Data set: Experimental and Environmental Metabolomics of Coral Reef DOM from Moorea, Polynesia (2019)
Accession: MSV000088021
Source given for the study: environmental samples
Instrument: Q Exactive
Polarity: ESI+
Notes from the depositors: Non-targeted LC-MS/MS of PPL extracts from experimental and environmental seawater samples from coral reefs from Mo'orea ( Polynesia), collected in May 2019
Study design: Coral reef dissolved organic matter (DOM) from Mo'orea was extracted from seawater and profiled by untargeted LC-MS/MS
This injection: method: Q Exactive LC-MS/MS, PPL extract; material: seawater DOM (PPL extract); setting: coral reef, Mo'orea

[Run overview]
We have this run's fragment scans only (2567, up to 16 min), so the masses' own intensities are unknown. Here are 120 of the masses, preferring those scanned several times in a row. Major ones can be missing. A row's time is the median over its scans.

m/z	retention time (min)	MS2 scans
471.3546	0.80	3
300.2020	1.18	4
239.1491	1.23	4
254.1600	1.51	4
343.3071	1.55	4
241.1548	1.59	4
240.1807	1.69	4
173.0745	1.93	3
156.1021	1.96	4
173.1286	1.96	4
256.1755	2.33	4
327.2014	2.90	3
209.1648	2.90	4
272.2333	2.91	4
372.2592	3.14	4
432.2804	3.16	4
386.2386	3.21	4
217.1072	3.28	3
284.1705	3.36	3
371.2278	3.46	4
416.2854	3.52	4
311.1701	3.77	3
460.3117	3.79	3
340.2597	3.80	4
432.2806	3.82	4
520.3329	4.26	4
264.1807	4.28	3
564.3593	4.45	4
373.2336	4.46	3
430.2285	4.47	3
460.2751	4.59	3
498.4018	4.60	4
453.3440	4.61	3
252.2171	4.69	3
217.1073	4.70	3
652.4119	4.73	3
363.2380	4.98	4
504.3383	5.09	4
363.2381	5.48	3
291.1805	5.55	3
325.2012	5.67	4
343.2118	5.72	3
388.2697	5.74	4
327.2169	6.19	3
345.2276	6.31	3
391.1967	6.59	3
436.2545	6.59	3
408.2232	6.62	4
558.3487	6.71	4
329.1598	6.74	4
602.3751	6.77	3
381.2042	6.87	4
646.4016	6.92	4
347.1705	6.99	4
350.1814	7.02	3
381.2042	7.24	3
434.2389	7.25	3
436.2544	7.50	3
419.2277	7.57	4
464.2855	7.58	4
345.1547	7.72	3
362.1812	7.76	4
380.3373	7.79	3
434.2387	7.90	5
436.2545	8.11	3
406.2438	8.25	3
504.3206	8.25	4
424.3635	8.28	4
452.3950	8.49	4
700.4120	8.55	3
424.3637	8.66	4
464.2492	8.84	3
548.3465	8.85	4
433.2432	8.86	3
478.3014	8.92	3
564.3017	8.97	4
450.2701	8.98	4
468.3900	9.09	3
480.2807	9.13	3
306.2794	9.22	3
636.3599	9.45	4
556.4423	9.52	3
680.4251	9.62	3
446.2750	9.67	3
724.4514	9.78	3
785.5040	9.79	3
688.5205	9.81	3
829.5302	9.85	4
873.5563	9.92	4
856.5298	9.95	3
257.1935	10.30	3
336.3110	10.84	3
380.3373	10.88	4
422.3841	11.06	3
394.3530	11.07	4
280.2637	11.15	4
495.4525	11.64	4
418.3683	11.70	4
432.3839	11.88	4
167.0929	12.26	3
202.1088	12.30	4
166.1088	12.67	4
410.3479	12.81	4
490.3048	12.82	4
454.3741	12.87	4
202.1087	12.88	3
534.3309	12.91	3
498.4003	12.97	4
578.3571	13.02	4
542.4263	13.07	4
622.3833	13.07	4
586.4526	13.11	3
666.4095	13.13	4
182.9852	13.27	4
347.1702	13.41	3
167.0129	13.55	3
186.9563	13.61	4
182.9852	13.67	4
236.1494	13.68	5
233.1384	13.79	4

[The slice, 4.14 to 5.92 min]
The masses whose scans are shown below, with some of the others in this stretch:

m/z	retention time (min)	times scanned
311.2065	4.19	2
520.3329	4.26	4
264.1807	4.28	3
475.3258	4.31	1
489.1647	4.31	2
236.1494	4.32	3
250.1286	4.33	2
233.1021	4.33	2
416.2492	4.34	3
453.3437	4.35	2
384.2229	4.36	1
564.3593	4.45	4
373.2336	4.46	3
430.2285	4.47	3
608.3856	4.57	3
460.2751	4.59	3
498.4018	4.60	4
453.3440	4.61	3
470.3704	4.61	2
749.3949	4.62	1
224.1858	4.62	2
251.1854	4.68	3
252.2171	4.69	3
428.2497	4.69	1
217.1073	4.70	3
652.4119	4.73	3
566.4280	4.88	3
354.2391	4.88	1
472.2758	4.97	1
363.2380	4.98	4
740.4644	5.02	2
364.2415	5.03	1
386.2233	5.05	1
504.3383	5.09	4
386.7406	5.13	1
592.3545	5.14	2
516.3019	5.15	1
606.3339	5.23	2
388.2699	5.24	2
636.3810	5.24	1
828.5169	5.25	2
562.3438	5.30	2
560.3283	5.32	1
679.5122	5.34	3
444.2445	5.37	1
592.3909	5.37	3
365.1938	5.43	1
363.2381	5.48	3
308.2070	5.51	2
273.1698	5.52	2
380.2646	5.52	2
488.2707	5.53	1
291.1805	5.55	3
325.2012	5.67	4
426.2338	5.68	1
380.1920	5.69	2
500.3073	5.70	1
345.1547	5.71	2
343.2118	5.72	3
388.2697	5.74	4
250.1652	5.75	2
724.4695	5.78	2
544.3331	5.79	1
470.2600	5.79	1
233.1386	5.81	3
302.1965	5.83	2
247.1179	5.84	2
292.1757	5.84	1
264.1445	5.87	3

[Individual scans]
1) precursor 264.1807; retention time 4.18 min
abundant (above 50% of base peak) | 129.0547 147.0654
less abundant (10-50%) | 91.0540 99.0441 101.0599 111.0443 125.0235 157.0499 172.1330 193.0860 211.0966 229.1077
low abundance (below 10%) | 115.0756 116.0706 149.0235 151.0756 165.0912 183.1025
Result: Likely formula C12H22O5 ([M+NH4]+, ion C12H26NO5+).
Peak assignments:
m/z 183.1025 C10H15O3+
m/z 172.1330 C9H18NO2+ loss of C3H8O3
m/z 165.0912 C10H13O2+
m/z 151.0756 C9H11O2+
m/z 147.0654 C6H11O4+
m/z 129.0547 C6H9O3+
m/z 125.0235 C6H5O3+
m/z 115.0756 C6H11O2+
m/z 111.0443 C6H7O2+
m/z 101.0599 C5H9O2+
m/z 99.0441 C5H7O2+
m/z 91.0540 C7H7+

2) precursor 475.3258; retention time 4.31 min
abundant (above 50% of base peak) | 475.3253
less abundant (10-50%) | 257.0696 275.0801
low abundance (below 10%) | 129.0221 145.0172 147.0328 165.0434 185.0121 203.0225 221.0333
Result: Composition C24H44N4NaO4+; not identified further. Another ion of the same compound would help confirm this.

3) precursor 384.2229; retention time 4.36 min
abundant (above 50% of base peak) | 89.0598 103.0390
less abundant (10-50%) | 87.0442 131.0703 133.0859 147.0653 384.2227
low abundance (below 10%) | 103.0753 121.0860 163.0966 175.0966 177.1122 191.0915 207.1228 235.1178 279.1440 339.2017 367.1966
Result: Likely formula C16H30O9 ([M+NH4]+, ion C16H34NO9+).
Chance of each structure for C16H30O9 [M+NH4]+:
O=C1COCCOCCOCCOCCOCCOCCOCCO1 (in silico), p=0.19
none of these, p=0.81
Peak assignments:
m/z 384.2227 precursor
m/z 367.1966 C16H31O9+ loss of NH3
m/z 339.2017 C15H31O8+ loss of CH3NO
m/z 235.1178 C10H19O6+
m/z 207.1228 C9H19O5+
m/z 191.0915 C8H15O5+
m/z 177.1122 C8H17O4+
m/z 175.0966 C8H15O4+
m/z 163.0966 C7H15O4+
m/z 147.0653 C6H11O4+
m/z 131.0703 C6H11O3+
m/z 103.0753 C5H11O2+
m/z 103.0390 C4H7O3+
m/z 89.0598 C4H9O2+
m/z 87.0442 C4H7O2+

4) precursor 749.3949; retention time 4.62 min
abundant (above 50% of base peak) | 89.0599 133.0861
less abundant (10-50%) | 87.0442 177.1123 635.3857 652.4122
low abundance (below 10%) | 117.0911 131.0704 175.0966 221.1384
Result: Tentative composition C28H65N2O18S+. Another ion of the same compound would help confirm this.
Peak assignments:
m/z 177.1123 C8H17O4+
m/z 131.0704 C6H11O3+
m/z 89.0599 C4H9O2+
m/z 87.0442 C4H7O2+

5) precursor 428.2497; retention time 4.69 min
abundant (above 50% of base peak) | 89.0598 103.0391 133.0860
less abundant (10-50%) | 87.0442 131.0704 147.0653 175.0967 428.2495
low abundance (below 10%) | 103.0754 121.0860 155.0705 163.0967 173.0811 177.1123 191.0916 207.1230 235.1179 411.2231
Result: Likely formula C18H34O10 ([M+NH4]+, ion C18H38NO10+).
Chance of each structure for C18H34O10 [M+NH4]+:
O=C1COCCOCCOCCOCCOCCOCCOCCOCCO1 (in silico), p=0.19
none of these, p=0.81
Peak assignments:
m/z 428.2495 precursor
m/z 411.2231 C18H35O10+ loss of NH3
m/z 235.1179 C10H19O6+
m/z 207.1230 C9H19O5+
m/z 191.0916 C8H15O5+
m/z 177.1123 C8H17O4+
m/z 175.0967 C8H15O4+
m/z 173.0811 C8H13O4+
m/z 147.0653 C6H11O4+
m/z 131.0704 C6H11O3+
m/z 121.0860 C5H13O3+
m/z 103.0754 C5H11O2+
m/z 103.0391 C4H7O3+
m/z 89.0598 C4H9O2+
m/z 87.0442 C4H7O2+

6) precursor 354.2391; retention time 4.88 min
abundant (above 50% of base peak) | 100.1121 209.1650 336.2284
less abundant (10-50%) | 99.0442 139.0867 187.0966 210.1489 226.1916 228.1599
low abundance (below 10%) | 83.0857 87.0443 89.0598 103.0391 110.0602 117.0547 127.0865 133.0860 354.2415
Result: Composition C18H32N3O4+; not identified further.
Peak assignments:
m/z 354.2415 precursor
m/z 336.2284 C18H30N3O3+ loss of H2O
m/z 228.1599 C12H22NO3+
m/z 226.1916 C12H24N3O+
m/z 210.1489 C12H20NO2+
m/z 209.1650 C12H21N2O+
m/z 187.0966 C9H15O4+
m/z 139.0867 C7H11N2O+
m/z 127.0865 C6H11N2O+
m/z 117.0547 C5H9O3+
m/z 103.0391 C4H7O3+
m/z 100.1121 C6H14N+
m/z 99.0442 C5H7O2+
m/z 87.0443 C4H7O2+
m/z 83.0857 C6H11+

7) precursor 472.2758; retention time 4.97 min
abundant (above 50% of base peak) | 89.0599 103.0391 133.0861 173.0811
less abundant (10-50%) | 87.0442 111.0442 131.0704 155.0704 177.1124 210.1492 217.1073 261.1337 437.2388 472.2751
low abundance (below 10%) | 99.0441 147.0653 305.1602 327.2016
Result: Likely formula C20H38O11 ([M+NH4]+, ion C20H42NO11+).
Peak assignments:
m/z 472.2751 precursor
m/z 437.2388 C20H37O10+ loss of H2O + NH3
m/z 327.2016 C14H31O8+
m/z 217.1073 C10H17O5+
m/z 210.1492 C12H20NO2+
m/z 177.1124 C8H17O4+
m/z 173.0811 C8H13O4+
m/z 155.0704 C8H11O3+
m/z 147.0653 C6H11O4+
m/z 131.0704 C6H11O3+
m/z 111.0442 C6H7O2+
m/z 103.0391 C4H7O3+
m/z 99.0441 C5H7O2+
m/z 89.0599 C4H9O2+
m/z 87.0442 C4H7O2+

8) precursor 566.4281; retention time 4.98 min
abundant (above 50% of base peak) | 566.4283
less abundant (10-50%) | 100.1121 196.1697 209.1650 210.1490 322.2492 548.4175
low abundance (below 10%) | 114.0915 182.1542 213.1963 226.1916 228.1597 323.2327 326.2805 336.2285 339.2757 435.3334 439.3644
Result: Likely formula C30H55N5O5 ([M+H]+, ion C30H56N5O5+). Class: Lactams.
Peak assignments:
m/z 566.4283 precursor
m/z 548.4175 C30H54N5O4+ loss of H2O
m/z 439.3644 C24H47N4O3+
m/z 435.3334 C24H43N4O3+
m/z 339.2757 C18H35N4O2+
m/z 336.2285 C18H30N3O3+
m/z 326.2805 C18H36N3O2+
m/z 323.2327 C18H31N2O3+
m/z 322.2492 C18H32N3O2+
m/z 228.1597 C12H22NO3+
m/z 226.1916 C12H24N3O+
m/z 213.1963 C12H25N2O+
m/z 210.1490 C12H20NO2+
m/z 209.1650 C12H21N2O+
m/z 196.1697 C12H22NO+
m/z 182.1542 C11H20NO+
m/z 114.0915 C6H12NO+
m/z 100.1121 C6H14N+

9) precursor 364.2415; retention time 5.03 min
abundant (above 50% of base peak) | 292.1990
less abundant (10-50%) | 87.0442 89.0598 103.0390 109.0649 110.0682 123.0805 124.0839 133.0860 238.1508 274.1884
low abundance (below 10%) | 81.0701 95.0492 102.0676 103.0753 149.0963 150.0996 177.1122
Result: Tentative composition C18H35O7+. What was isolated is the M+1 isotope of that ion.

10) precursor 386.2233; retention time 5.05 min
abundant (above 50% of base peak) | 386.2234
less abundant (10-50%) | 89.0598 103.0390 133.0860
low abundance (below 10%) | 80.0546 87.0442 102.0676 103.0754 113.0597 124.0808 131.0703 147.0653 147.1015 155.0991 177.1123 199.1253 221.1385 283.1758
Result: Small ions: 147.0653 C6H11O4+, 131.0703 C6H11O3+, 103.0754 C5H11O2+, 103.0390 C4H7O3+, 89.0598 C4H9O2+, 87.0442 C4H7O2+. Formula: undetermined. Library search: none.

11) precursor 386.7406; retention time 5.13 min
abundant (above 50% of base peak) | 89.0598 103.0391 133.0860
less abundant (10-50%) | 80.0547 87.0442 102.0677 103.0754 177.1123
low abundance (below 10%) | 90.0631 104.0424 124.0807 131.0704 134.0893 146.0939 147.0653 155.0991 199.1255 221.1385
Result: Small ions: 147.0653 C6H11O4+, 131.0704 C6H11O3+, 103.0754 C5H11O2+, 103.0391 C4H7O3+, 89.0598 C4H9O2+, 87.0442 C4H7O2+. Formula: undetermined. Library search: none.

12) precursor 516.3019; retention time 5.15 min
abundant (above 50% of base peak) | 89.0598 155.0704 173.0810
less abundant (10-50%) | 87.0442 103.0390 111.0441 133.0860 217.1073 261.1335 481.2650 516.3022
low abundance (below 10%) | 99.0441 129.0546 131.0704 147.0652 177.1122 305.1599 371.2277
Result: Likely formula C22H42O12 ([M+NH4]+, ion C22H46NO12+).
Peak assignments:
m/z 516.3022 precursor
m/z 481.2650 C22H41O11+ loss of H2O + NH3
m/z 371.2277 C16H35O9+
m/z 261.1335 C12H21O6+
m/z 217.1073 C10H17O5+
m/z 177.1122 C8H17O4+
m/z 173.0810 C8H13O4+
m/z 155.0704 C8H11O3+
m/z 147.0652 C6H11O4+
m/z 131.0704 C6H11O3+
m/z 129.0546 C6H9O3+
m/z 111.0441 C6H7O2+
m/z 103.0390 C4H7O3+
m/z 99.0441 C5H7O2+
m/z 89.0598 C4H9O2+
m/z 87.0442 C4H7O2+

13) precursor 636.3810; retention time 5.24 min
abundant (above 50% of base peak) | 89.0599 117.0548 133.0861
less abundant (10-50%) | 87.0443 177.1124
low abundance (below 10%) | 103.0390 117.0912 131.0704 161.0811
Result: Likely COC(=O)COCCOCCOCCOCCOCCOCCOCCOCCOCCOCCOCCOCCO (C27H54O15, [M+NH4]+). Class: Carboxylic acids and derivatives.
Chance of each structure for C27H54O15 [M+NH4]+:
COC(=O)COCCOCCOCCOCCOCCOCCOCCOCCOCCOCCOCCOCCO, p=0.73
O=C(O)CCOCCOCCOCCOCCOCCOCCOCCOCCOCCOCCOCCOCCO, p=0.06
none of these, p=0.21
Peak assignments:
m/z 177.1124 C8H17O4+ (*CCOCCOCCOCCO)
m/z 161.0811 C7H13O4+
m/z 131.0704 C6H11O3+
m/z 117.0548 C5H9O3+
m/z 89.0599 C4H9O2+ (*CCOCCO)
m/z 87.0443 C4H7O2+

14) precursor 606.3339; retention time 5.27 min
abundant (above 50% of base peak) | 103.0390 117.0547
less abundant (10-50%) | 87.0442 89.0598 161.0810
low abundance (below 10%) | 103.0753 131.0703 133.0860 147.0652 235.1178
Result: Likely COC(=O)COCCOCCOCCOCCOCCOCCOCCOCCOCCOCCOCC(=O)O (C25H48O15, [M+NH4]+). Class: Carboxylic acids and derivatives.
Chance of each structure for C25H48O15 [M+NH4]+:
COC(=O)COCCOCCOCCOCCOCCOCCOCCOCCOCCOCCOCC(=O)O, p=0.71
none of these, p=0.29
Peak assignments:
m/z 161.0810 C7H13O4+ (*CCOCCOCC(=O)OC)
m/z 147.0652 C6H11O4+
m/z 117.0547 C5H9O3+ (*CCOCC(=O)OC)
m/z 103.0753 C5H11O2+
m/z 103.0390 C4H7O3+
m/z 89.0598 C4H9O2+
m/z 87.0442 C4H7O2+

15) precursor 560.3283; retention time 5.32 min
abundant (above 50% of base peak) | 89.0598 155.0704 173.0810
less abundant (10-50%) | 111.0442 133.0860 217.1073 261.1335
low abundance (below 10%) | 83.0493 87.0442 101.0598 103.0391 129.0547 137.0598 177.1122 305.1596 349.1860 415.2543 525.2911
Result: [M+NH4]+ of C24H46O13; a weak lead is O=C(O)CCCCC(=O)OCCOCCOCCOCCOCCOCCOCCOCCOCCO or something close to it.
Chance of each structure for C24H46O13 [M+NH4]+:
O=C(O)CCCCC(=O)OCCOCCOCCOCCOCCOCCOCCOCCOCCO, p=0.41
none of these, p=0.59
Peak assignments:
m/z 525.2911 C24H45O12+ loss of H2O + NH3
m/z 415.2543 C18H39O10+
m/z 305.1596 C14H25O7+
m/z 261.1335 C12H21O6+
m/z 217.1073 C10H17O5+
m/z 177.1122 C8H17O4+
m/z 173.0810 C8H13O4+
m/z 155.0704 C8H11O3+
m/z 129.0547 C6H9O3+
m/z 111.0442 C6H7O2+
m/z 103.0391 C4H7O3+
m/z 89.0598 C4H9O2+
m/z 87.0442 C4H7O2+
m/z 83.0493 C5H7O+

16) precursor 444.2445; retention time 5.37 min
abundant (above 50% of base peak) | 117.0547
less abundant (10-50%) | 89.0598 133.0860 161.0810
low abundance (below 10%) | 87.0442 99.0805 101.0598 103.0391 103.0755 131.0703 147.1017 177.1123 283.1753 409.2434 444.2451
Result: Likely formula C18H34O11 ([M+NH4]+, ion C18H38NO11+). Class: Carboxylic acids and derivatives.
Chance of each structure for C18H34O11 [M+NH4]+:
COC(=O)COCCOCCOCCOCCOCCOCCOCC(=O)OC, p=0.49
O=C(O)CCOCCOCCOCCOCCOCCOCCOCCC(=O)O, p=0.15
COC(=O)CCOCCOCCOCCOCCOCCOCCOCC(=O)O, p=0.04
none of these, p=0.32
Peak assignments:
m/z 444.2451 precursor
m/z 177.1123 C8H17O4+
m/z 161.0810 C7H13O4+
m/z 117.0547 C5H9O3+
m/z 103.0755 C5H11O2+
m/z 101.0598 C5H9O2+
m/z 99.0805 C6H11O+
m/z 89.0598 C4H9O2+
m/z 87.0442 C4H7O2+

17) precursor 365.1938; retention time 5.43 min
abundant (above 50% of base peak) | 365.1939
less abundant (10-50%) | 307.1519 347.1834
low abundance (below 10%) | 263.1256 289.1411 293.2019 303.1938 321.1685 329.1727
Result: Likely formula C18H30O6 ([M+Na]+, ion C18H30NaO6+).
Chance of each structure for C18H30O6 [M+Na]+:
2,3-Dinor-TXB2 (LMFA03030003), CCCCCC(O)C=CC1OC(O)CC(O)C1CC=CCC(=O)O, p=0.06
2,3-Dinor-6-keto-prostaglandin F1 a, CCCCCC(O)C=CC1C(O)CC(O)C1CC(=O)CCC(=O)O, p=0.05
none of these, p=0.89
Peak assignments:
m/z 365.1939 precursor
m/z 347.1834 C18H28NaO5+ loss of H2O
m/z 307.1519 C15H24NaO5+ loss of C3H6O
m/z 303.1938 C17H28NaO3+ loss of CH2O3
m/z 289.1411 C15H22NaO4+ loss of C3H8O2
m/z 263.1256 C13H20NaO4+

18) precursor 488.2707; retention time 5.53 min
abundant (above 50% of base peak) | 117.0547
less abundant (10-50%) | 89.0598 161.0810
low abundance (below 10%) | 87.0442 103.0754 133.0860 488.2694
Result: Likely formula C20H38O12 ([M+NH4]+, ion C20H42NO12+). Class: Carboxylic acids and derivatives.
Peak assignments:
m/z 488.2694 precursor
m/z 161.0810 C7H13O4+
m/z 117.0547 C5H9O3+
m/z 89.0598 C4H9O2+

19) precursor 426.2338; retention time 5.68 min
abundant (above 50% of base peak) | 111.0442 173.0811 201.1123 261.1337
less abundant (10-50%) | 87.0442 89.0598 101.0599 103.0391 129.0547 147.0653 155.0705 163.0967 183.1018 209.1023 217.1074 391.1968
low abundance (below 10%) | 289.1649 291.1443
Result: Tentative composition C18H36NO10+.
Peak assignments:
m/z 391.1968 C18H31O9+ loss of H2O + NH3
m/z 291.1443 C13H23O7+
m/z 289.1649 C14H25O6+
m/z 261.1337 C12H21O6+
m/z 217.1074 C10H17O5+
m/z 209.1023 C8H17O6+
m/z 201.1123 C10H17O4+
m/z 183.1018 C10H15O3+
m/z 173.0811 C8H13O4+
m/z 163.0967 C7H15O4+
m/z 155.0705 C8H11O3+
m/z 147.0653 C6H11O4+
m/z 129.0547 C6H9O3+
m/z 111.0442 C6H7O2+
m/z 103.0391 C4H7O3+
m/z 101.0599 C5H9O2+
m/z 89.0598 C4H9O2+
m/z 87.0442 C4H7O2+

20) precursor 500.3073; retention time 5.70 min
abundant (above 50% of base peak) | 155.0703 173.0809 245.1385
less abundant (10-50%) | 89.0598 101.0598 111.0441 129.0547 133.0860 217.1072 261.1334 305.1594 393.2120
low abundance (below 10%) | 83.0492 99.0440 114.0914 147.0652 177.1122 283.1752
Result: Tentative composition C22H46NO11+.
Peak assignments:
m/z 283.1752 C12H27O7+
m/z 261.1334 C12H21O6+
m/z 245.1385 C12H21O5+
m/z 217.1072 C10H17O5+
m/z 173.0809 C8H13O4+
m/z 155.0703 C8H11O3+
m/z 147.0652 C6H11O4+
m/z 129.0547 C6H9O3+
m/z 111.0441 C6H7O2+
m/z 101.0598 C5H9O2+
m/z 99.0440 C5H7O2+
m/z 89.0598 C4H9O2+
m/z 83.0492 C5H7O+

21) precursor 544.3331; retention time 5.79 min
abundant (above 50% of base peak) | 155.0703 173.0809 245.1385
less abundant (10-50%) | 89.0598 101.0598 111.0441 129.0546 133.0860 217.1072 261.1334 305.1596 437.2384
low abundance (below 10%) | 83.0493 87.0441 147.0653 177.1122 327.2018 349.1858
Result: [M+NH4]+ of C24H46O12; a weak lead is CCOCCOCCOCCOCCOCCOCCOCCOCCOC(=O)CCCCC(=O)O or something close to it.
Chance of each structure for C24H46O12 [M+NH4]+:
CCOCCOCCOCCOCCOCCOCCOCCOCCOC(=O)CCCCC(=O)O, p=0.37
none of these, p=0.63
Peak assignments:
m/z 327.2018 C14H31O8+
m/z 261.1334 C12H21O6+
m/z 245.1385 C12H21O5+
m/z 217.1072 C10H17O5+
m/z 177.1122 C8H17O4+
m/z 173.0809 C8H13O4+
m/z 155.0703 C8H11O3+
m/z 147.0653 C6H11O4+
m/z 129.0546 C6H9O3+
m/z 111.0441 C6H7O2+
m/z 101.0598 C5H9O2+
m/z 89.0598 C4H9O2+
m/z 83.0493 C5H7O+

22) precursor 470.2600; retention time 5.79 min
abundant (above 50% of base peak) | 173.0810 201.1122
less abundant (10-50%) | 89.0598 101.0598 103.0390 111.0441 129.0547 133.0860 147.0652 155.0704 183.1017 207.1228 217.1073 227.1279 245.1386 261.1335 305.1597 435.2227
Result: Tentative composition C20H40NO11+.
Peak assignments:
m/z 435.2227 C20H35O10+ loss of H2O + NH3
m/z 305.1597 C14H25O7+
m/z 261.1335 C12H21O6+
m/z 245.1386 C12H21O5+
m/z 227.1279 C12H19O4+
m/z 217.1073 C10H17O5+
m/z 207.1228 C9H19O5+
m/z 201.1122 C10H17O4+
m/z 183.1017 C10H15O3+
m/z 173.0810 C8H13O4+
m/z 155.0704 C8H11O3+
m/z 147.0652 C6H11O4+
m/z 129.0547 C6H9O3+
m/z 111.0441 C6H7O2+
m/z 103.0390 C4H7O3+
m/z 101.0598 C5H9O2+
m/z 89.0598 C4H9O2+

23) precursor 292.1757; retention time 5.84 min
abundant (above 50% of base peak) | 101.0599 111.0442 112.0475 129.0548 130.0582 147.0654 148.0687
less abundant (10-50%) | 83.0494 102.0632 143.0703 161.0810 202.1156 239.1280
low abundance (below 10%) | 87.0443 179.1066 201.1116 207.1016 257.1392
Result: Tentative composition C13H26NO6+.
Peak assignments:
m/z 257.1392 C13H21O5+ loss of H2O + NH3
m/z 239.1280 C13H19O4+ loss of 2 H2O + NH3
m/z 207.1016 C12H15O3+
m/z 201.1116 C10H17O4+ loss of C3H9NO2
m/z 179.1066 C11H15O2+
m/z 161.0810 C7H13O4+
m/z 147.0654 C6H11O4+
m/z 143.0703 C7H11O3+
m/z 129.0548 C6H9O3+
m/z 111.0442 C6H7O2+
m/z 101.0599 C5H9O2+
m/z 87.0443 C4H7O2+
m/z 83.0494 C5H7O+

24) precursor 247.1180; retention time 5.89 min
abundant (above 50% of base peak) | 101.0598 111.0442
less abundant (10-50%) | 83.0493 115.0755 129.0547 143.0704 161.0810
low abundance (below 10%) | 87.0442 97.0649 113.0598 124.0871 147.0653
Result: Likely formula C11H18O6 ([M+H]+, ion C11H19O6+).
Peak assignments:
m/z 161.0810 C7H13O4+ loss of C4H6O2
m/z 147.0653 C6H11O4+
m/z 143.0704 C7H11O3+
m/z 129.0547 C6H9O3+
m/z 115.0755 C6H11O2+
m/z 111.0442 C6H7O2+
m/z 101.0598 C5H9O2+
m/z 97.0649 C6H9O+
m/z 87.0442 C4H7O2+
m/z 83.0493 C5H7O+

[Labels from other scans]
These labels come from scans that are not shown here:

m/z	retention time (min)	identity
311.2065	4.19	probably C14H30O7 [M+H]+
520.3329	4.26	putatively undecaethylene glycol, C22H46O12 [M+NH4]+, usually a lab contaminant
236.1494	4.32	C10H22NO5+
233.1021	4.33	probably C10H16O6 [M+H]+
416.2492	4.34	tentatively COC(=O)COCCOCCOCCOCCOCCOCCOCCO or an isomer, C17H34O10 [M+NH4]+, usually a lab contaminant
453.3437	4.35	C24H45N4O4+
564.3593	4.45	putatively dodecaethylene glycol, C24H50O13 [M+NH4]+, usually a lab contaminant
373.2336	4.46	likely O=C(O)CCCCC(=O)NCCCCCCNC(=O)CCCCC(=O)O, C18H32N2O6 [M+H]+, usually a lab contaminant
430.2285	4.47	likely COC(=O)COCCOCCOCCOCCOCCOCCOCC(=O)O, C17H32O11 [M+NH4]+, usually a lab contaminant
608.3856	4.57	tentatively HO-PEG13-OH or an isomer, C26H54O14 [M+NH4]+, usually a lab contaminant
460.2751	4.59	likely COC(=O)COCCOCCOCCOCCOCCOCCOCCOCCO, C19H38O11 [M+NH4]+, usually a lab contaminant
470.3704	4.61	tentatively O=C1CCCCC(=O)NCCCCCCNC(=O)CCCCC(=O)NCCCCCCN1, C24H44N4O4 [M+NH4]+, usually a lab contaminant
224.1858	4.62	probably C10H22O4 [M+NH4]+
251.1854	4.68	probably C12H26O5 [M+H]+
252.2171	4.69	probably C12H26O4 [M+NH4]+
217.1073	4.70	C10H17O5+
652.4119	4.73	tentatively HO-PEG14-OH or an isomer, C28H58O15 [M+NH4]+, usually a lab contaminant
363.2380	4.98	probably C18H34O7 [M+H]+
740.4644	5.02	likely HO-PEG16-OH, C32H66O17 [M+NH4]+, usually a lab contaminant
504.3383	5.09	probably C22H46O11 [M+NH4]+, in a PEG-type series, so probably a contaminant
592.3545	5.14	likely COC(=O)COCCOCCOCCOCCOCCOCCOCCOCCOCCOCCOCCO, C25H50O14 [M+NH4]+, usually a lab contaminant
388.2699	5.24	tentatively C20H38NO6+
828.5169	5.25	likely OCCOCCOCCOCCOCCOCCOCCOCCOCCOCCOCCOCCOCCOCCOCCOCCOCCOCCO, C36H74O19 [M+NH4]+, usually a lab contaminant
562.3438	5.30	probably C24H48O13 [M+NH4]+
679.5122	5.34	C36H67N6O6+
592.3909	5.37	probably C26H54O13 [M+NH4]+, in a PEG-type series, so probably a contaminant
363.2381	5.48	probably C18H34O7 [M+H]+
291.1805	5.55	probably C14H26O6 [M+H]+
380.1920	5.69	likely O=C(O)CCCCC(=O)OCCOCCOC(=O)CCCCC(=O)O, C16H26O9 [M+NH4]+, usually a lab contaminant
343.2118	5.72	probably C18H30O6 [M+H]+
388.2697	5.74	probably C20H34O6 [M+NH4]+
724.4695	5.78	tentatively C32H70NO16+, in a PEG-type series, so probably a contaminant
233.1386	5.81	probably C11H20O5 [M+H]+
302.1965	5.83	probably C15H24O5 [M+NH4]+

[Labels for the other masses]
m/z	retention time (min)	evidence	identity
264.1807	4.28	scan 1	probably C12H22O5 [M+NH4]+
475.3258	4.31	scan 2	probably C24H44N4NaO4+
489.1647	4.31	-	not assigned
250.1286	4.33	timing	probably [M+NH4]+ of the molecule that gives 233.1021 (C10H16O6)
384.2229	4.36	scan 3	probably C16H30O9 [M+NH4]+, in a PEG-type series, so probably a contaminant
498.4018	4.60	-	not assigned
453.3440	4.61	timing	probably [M+H]+ of the molecule that gives 470.3704 (tentatively O=C1CCCCC(=O)NCCCCCCNC(=O)CCCCC(=O)NCCCCCCN1), usually a lab contaminant
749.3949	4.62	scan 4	tentatively C28H65N2O18S+
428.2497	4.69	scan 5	probably C18H34O10 [M+NH4]+, in a PEG-type series, so probably a contaminant
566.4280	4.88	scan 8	probably C30H55N5O5 [M+H]+
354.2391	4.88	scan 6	C18H32N3O4+
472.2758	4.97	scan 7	probably C20H38O11 [M+NH4]+, in a PEG-type series, so probably a contaminant
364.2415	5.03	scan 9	perhaps an isotope peak of C18H35O7+
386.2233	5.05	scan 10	not assigned
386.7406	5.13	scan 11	not assigned
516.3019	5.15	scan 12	probably C22H42O12 [M+NH4]+, in a PEG-type series, so probably a contaminant
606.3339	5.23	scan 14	likely COC(=O)COCCOCCOCCOCCOCCOCCOCCOCCOCCOCCOCC(=O)O, C25H48O15 [M+NH4]+, usually a lab contaminant
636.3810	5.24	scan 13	likely COC(=O)COCCOCCOCCOCCOCCOCCOCCOCCOCCOCCOCCOCCO, C27H54O15 [M+NH4]+, usually a lab contaminant
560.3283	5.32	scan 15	tentatively O=C(O)CCCCC(=O)OCCOCCOCCOCCOCCOCCOCCOCCOCCO or an isomer, C24H46O13 [M+NH4]+, usually a lab contaminant
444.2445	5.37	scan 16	probably C18H34O11 [M+NH4]+
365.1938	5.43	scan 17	probably C18H30O6 [M+Na]+
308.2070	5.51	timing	probably [M+NH4]+ of the molecule that gives 291.1805 (C14H26O6)
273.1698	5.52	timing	probably [M+H-H2O]+ of the molecule that gives 291.1805 (C14H26O6)
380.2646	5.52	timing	probably [M+NH4]+ of the molecule that gives 363.2381 (C18H34O7)
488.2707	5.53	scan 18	probably C20H38O12 [M+NH4]+
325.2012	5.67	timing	probably [M+H-H2O]+ of the molecule that gives 343.2118 (C18H30O6)
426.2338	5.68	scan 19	tentatively C18H36NO10+, in a PEG-type series, so probably a contaminant
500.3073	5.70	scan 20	tentatively C22H46NO11+, in a PEG-type series, so probably a contaminant
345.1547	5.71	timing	probably [M+H-H2O]+ of the molecule that gives 380.1920 (likely O=C(O)CCCCC(=O)OCCOCCOC(=O)CCCCC(=O)O), usually a lab contaminant
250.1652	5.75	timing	probably [M+NH4]+ of the molecule that gives 233.1386 (C11H20O5)
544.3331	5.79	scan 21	tentatively CCOCCOCCOCCOCCOCCOCCOCCOCCOC(=O)CCCCC(=O)O or an isomer, C24H46O12 [M+NH4]+, usually a lab contaminant
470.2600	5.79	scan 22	tentatively C20H40NO11+, in a PEG-type series, so probably a contaminant
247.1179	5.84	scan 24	probably C11H18O6 [M+H]+
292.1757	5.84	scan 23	tentatively C13H26NO6+
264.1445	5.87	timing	probably [M+NH4]+ of the molecule that gives 247.1179 (C11H18O6)

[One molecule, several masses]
- At 4.33 min, 2 masses probably come from one molecule, C10H16O6: 233.1021 [M+H]+ and 250.1286 [M+NH4]+.
- At 4.61 min, 2 masses probably come from one molecule, tentatively O=C1CCCCC(=O)NCCCCCCNC(=O)CCCCC(=O)NCCCCCCN1 (C24H44N4O4), usually a lab contaminant: 470.3704 [M+NH4]+ and 453.3440 [M+H]+.
- At 5.48 min, 2 masses probably come from one molecule, C18H34O7: 363.2381 [M+H]+ and 380.2646 [M+NH4]+.
- At 5.55 min, 3 masses probably come from one molecule, C14H26O6: 291.1805 [M+H]+, 308.2070 [M+NH4]+ and 273.1698 [M+H-H2O]+.
- At 5.69 min, 2 masses probably come from one molecule, likely O=C(O)CCCCC(=O)OCCOCCOC(=O)CCCCC(=O)O (C16H26O9), usually a lab contaminant: 380.1920 [M+NH4]+ and 345.1547 [M+H-H2O]+.
- At 5.72 min, 2 masses probably come from one molecule, C18H30O6: 343.2118 [M+H]+ and 325.2012 [M+H-H2O]+.
- At 5.81 min, 2 masses probably come from one molecule, C11H20O5: 233.1386 [M+H]+ and 250.1652 [M+NH4]+.
- At 5.84 min, 2 masses probably come from one molecule, C11H18O6: 247.1179 [M+H]+ and 264.1445 [M+NH4]+.